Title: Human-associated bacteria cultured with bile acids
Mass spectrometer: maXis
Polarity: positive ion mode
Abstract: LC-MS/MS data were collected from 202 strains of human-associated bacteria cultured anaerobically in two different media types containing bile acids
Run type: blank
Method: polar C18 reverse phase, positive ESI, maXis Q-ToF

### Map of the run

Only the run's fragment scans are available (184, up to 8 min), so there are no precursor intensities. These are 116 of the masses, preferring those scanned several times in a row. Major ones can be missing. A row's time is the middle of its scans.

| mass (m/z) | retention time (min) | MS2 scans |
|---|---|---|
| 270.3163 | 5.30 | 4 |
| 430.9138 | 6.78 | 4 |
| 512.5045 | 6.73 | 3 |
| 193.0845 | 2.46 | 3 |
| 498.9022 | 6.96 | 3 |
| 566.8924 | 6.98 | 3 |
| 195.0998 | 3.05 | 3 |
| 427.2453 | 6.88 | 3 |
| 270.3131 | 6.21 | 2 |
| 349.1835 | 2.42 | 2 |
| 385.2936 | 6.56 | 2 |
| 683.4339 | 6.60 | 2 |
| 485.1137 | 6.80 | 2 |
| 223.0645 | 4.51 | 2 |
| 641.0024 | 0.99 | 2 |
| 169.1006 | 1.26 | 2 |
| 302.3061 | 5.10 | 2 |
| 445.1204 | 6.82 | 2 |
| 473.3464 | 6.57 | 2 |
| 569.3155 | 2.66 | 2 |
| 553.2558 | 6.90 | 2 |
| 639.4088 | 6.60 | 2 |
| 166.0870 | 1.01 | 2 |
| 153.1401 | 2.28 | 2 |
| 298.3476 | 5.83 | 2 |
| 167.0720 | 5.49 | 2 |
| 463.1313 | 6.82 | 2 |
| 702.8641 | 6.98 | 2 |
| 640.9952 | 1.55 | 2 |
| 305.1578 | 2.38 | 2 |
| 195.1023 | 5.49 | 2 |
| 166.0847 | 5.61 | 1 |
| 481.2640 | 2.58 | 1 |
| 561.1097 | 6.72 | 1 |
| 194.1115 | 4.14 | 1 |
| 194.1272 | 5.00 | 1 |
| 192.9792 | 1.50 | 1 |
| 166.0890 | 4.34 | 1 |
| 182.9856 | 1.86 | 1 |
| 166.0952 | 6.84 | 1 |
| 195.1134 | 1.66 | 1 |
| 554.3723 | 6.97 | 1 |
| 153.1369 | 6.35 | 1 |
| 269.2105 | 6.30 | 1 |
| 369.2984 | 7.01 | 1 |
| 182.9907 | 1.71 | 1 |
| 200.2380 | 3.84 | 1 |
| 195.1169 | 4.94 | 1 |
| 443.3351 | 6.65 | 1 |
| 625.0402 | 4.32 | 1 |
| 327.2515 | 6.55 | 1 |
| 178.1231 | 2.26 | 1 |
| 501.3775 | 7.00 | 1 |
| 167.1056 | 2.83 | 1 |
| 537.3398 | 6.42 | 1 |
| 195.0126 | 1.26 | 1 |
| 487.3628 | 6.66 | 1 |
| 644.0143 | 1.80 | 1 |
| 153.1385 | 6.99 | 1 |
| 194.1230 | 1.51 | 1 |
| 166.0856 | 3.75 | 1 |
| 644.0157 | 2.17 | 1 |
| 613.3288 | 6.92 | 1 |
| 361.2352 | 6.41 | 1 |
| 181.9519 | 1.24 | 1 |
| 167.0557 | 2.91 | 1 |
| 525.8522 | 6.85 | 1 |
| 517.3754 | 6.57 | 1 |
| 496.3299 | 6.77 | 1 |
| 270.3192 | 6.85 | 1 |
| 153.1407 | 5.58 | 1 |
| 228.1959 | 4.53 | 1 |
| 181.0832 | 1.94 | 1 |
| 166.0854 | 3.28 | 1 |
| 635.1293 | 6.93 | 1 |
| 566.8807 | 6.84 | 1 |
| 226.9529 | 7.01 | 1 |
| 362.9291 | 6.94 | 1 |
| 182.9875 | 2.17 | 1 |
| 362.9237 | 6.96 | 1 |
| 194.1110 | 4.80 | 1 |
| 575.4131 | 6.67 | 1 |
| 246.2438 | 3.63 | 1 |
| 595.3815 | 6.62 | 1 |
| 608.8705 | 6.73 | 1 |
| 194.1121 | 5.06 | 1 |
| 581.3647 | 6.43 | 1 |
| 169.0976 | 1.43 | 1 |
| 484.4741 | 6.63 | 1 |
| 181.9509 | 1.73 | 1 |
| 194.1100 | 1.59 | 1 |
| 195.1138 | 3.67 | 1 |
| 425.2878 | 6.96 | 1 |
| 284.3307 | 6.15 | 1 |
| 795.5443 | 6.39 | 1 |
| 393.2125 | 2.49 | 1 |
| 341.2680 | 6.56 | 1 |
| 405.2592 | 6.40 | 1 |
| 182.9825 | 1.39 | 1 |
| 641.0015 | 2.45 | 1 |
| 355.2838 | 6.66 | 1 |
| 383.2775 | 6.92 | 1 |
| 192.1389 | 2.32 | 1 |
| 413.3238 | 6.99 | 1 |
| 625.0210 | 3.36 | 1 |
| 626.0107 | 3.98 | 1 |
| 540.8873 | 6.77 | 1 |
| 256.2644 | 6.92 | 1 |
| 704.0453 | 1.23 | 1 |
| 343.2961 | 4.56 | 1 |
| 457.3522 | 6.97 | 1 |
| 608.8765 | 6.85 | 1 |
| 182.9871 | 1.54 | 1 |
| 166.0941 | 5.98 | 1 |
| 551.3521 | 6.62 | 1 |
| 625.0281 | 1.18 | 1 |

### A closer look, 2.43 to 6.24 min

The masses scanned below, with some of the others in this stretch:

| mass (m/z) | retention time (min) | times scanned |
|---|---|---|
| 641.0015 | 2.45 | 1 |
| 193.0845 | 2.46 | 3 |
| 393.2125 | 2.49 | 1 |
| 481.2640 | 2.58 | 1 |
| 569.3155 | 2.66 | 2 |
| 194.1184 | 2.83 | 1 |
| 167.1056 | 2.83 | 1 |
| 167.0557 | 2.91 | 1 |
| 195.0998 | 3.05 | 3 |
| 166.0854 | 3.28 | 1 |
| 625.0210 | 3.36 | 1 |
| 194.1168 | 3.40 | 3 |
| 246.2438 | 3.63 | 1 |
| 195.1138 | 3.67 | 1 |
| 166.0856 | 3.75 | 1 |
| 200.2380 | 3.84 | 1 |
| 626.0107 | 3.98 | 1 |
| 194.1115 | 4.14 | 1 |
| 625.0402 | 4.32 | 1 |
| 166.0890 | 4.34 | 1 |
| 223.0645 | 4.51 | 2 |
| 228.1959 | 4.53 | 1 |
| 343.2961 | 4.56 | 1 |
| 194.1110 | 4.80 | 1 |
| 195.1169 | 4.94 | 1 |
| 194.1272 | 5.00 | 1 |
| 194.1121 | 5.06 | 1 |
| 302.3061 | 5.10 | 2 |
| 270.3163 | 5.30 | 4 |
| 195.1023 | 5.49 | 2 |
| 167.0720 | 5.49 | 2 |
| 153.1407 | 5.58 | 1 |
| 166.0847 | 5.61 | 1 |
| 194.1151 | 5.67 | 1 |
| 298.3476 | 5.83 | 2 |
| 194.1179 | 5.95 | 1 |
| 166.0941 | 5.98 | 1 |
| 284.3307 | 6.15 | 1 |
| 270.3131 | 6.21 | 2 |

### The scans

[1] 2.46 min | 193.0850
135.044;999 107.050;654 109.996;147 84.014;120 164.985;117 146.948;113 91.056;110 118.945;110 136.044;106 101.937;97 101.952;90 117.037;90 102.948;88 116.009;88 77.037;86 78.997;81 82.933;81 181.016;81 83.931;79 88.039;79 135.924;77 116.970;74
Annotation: The ion is C11H13O3+. This scan alone may not settle the call.

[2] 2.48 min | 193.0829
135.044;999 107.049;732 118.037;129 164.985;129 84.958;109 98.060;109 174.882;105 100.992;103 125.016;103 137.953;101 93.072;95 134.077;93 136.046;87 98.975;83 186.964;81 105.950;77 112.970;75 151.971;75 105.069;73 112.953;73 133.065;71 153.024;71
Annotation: Tentative composition C9H14NaO3+. This scan alone may not settle the call.

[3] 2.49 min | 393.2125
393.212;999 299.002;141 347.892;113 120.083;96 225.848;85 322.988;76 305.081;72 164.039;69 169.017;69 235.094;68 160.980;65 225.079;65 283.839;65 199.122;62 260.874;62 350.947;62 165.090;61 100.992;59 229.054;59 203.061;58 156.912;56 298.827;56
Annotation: Tentative composition C19H29N4O5+. This scan alone may not settle the call.

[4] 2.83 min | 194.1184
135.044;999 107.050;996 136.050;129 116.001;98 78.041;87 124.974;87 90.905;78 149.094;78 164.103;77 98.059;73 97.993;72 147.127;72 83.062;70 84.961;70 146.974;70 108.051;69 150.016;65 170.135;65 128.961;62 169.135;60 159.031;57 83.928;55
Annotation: The ion is C11H16NO2+. This scan alone may not settle the call.

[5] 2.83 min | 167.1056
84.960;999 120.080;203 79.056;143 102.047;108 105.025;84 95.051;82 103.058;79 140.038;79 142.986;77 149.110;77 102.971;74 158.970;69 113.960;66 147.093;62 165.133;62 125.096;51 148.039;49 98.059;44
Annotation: Low-mass fragments fit 125.096 C8H13O+, 120.080 C8H10N+. Formula: undetermined. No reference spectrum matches.

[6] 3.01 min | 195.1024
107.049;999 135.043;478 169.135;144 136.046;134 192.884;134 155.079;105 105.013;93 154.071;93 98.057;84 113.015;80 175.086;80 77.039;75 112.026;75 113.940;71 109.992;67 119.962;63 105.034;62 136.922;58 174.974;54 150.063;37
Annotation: Likely formula C11H14O3 ([M+H]+, ion C11H15O3+). This scan alone may not settle the call.
Annotated peaks: 77.039 C6H5+; 105.034 C7H5O+; 107.049 C7H7O+; 135.043 C8H7O2+

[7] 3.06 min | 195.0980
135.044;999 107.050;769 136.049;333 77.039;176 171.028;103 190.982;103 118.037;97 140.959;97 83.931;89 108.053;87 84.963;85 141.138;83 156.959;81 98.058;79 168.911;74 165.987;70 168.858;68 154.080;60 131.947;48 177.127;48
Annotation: Formula: undetermined. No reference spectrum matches.

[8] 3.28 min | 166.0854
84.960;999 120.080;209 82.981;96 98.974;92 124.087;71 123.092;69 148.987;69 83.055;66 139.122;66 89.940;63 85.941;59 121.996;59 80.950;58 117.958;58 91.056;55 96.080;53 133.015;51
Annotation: The ion is C9H12NO2+. This scan alone may not settle the call. Some main peaks are unassigned, so the spectrum may be mixed.

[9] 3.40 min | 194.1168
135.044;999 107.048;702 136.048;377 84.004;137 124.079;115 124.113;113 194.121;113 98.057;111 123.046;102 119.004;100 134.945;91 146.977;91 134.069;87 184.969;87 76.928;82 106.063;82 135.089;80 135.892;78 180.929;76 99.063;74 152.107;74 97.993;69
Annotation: Tentative composition C11H16NO2+.

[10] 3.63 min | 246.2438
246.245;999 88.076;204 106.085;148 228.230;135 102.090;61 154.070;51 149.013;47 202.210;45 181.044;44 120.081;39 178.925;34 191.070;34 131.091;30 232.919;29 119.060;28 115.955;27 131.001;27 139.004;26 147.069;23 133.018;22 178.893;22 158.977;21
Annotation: Low-mass fragments fit 106.085 C4H12NO2+, 88.076 C4H10NO+. Formula: undetermined. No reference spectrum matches.

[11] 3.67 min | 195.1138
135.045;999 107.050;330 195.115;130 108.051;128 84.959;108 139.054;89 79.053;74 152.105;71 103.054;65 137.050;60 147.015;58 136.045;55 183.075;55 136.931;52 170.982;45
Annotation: The ion is C10H15N2O2+. This scan alone may not settle the call.
Possible structures for C10H14N2O2 [M+H]+ (probability): 4-[(2-aminoethylamino)methyl]benzoic acid, NCCNCc1ccc(C(=O)O)cc1 (0.09); 2-aminoethyl 4-(aminomethyl)benzoate, NCCOC(=O)c1ccc(CN)cc1 (0.04); none of these (0.87)
Annotated peaks: 79.053 C6H7+; 103.054 C8H7+; 107.050 C7H7O+; 135.045 C8H7O2+

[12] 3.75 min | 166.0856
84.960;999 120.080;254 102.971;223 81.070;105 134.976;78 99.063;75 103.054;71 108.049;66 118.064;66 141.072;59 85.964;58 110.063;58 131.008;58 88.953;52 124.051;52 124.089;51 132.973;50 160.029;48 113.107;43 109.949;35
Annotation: Tentative composition C9H12NO2+. This scan alone may not settle the call. Some main peaks are unassigned, so the spectrum may be mixed.

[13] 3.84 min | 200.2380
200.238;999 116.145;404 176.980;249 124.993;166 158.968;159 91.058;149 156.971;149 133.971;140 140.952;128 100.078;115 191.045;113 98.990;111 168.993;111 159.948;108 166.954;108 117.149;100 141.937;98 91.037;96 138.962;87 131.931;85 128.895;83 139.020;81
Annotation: The ion is C13H30N+. This scan alone may not settle the call. Some main peaks are unassigned, so the spectrum may be mixed.

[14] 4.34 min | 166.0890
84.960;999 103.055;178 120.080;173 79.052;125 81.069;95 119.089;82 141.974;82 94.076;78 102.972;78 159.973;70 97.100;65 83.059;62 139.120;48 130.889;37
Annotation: Formula: undetermined. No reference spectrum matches.

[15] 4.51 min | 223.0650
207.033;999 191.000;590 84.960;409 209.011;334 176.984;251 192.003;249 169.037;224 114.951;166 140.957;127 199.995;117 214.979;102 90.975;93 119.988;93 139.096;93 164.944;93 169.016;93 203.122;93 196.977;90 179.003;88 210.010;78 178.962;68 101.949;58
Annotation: Tentative composition C9H19S3+. This scan alone may not settle the call. Some main peaks are unassigned, so the spectrum may be mixed.

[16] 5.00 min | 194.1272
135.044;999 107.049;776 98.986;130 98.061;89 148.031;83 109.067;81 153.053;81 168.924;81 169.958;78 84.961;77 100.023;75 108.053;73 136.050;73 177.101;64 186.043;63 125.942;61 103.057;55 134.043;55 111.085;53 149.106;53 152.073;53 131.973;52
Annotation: Low-mass fragments fit 107.049 C7H7O+, 98.061 C5H8NO+. Formula: undetermined. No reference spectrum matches.

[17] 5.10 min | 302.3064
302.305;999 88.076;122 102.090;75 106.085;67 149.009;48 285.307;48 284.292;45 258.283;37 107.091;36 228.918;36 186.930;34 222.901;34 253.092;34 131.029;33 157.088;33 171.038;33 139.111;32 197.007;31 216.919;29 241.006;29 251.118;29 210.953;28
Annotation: Tentative composition C18H40NO2+.

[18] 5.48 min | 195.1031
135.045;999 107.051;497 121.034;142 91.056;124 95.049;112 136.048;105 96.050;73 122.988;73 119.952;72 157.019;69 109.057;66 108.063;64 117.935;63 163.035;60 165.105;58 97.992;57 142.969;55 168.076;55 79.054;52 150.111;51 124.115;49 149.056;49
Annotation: Low-mass fragments fit 95.049 C6H7O+. Formula: undetermined. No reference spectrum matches.

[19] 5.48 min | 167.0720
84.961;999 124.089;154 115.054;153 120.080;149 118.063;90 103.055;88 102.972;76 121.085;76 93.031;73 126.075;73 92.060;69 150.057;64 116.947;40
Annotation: Low-mass fragments fit 121.085 C5H13O3+, 115.054 C9H7+, 103.055 C8H7+. Formula: undetermined. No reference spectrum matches.

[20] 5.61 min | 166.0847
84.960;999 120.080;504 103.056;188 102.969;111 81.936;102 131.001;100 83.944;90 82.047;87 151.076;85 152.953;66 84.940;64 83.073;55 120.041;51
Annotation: Neutral losses: CH2O2 to 120.080. Low-mass fragments fit 120.080 C8H10N+. Formula: undetermined. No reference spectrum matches.

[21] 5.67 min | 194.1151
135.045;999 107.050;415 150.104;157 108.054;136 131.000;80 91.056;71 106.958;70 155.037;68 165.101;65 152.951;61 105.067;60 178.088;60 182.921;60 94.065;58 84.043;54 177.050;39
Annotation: Formula: undetermined. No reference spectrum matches.

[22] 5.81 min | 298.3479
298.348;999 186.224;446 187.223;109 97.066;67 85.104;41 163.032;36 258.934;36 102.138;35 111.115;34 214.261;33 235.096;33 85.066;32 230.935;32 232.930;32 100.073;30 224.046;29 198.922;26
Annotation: The ion is C20H44N+. This scan alone may not settle the call.

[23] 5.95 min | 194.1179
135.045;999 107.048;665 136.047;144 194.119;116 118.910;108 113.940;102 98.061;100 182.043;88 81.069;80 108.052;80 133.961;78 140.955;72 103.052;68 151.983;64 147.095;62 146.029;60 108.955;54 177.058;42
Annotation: The ion is C11H16NO2+. This scan alone may not settle the call.
Possible structures (probability): (4-carboxyphenyl)methyl-trimethylazanium, C[N+](C)(C)Cc1ccc(C(=O)O)cc1 as [M]+ (0.13); 2-phenyl-2-(trimethylazaniumyl)acetate, C[N+](C)(C)C(C(=O)[O-])c1ccccc1 as [M+H]+ (0.03); C[N+](C)(C)CC(=O)c1ccc(O)cc1 as [M]+ (in silico) (0.03); none of these (0.81)
Annotated peaks: 98.061 C5H8NO+; 107.048 C7H7O+; 135.045 C8H7O2+; 194.119 C11H16NO2+ precursor

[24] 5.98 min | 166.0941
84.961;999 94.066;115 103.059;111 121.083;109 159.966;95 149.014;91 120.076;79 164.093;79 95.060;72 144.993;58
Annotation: Formula: undetermined. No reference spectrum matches.

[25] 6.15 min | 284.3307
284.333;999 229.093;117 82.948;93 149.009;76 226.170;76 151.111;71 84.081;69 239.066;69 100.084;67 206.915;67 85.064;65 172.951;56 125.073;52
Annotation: Tentative composition C19H42N+. This scan alone may not settle the call.

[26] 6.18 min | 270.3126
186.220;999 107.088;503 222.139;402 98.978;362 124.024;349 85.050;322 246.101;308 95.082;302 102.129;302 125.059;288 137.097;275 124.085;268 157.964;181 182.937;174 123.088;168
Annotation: Formula: undetermined. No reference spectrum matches.

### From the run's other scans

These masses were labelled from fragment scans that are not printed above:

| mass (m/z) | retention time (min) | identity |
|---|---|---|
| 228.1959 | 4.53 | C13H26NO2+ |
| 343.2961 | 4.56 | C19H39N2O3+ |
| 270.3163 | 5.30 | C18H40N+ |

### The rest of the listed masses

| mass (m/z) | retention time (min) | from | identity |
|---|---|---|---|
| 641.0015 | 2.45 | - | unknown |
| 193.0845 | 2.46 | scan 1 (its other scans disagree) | probably C11H13O3+ |
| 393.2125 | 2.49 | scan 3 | tentatively C19H29N4O5+ |
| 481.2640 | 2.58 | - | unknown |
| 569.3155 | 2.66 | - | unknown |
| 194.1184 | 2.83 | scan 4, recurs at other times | probably C11H16NO2+ (perhaps background, or a peak's tail) |
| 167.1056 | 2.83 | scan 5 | unknown |
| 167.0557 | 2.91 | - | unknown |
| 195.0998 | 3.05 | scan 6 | probably C11H14O3 [M+H]+ |
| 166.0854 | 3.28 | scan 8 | probably C9H12NO2+ (the spectrum may be mixed) |
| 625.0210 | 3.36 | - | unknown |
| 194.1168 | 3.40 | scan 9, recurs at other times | tentatively C11H16NO2+ (perhaps background, or a peak's tail) |
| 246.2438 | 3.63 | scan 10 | unknown |
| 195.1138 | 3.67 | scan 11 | probably C10H15N2O2+ |
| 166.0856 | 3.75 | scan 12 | tentatively C9H12NO2+ (the spectrum may be mixed) |
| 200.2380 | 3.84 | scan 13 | probably C13H30N+ (the spectrum may be mixed) |
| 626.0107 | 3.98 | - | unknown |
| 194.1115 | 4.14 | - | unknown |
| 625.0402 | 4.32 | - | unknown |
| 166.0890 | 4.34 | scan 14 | unknown |
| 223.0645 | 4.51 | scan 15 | tentatively C9H19S3+ (the spectrum may be mixed) |
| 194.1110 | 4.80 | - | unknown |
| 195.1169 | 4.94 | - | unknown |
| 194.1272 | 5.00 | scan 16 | unknown |
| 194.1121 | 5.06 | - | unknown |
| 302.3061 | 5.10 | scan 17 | tentatively C18H40NO2+ |
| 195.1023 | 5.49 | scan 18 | unknown |
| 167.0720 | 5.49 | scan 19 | unknown |
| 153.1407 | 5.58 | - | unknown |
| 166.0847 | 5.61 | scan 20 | unknown |
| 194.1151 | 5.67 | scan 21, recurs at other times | unknown (perhaps background, or a peak's tail) |
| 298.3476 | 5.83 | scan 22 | probably C20H44N+ |
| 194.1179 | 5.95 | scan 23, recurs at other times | probably C11H16NO2+ (perhaps background, or a peak's tail) |
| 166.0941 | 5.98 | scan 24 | unknown |
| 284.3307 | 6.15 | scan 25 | tentatively C19H42N+ |
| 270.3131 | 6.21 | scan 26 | unknown |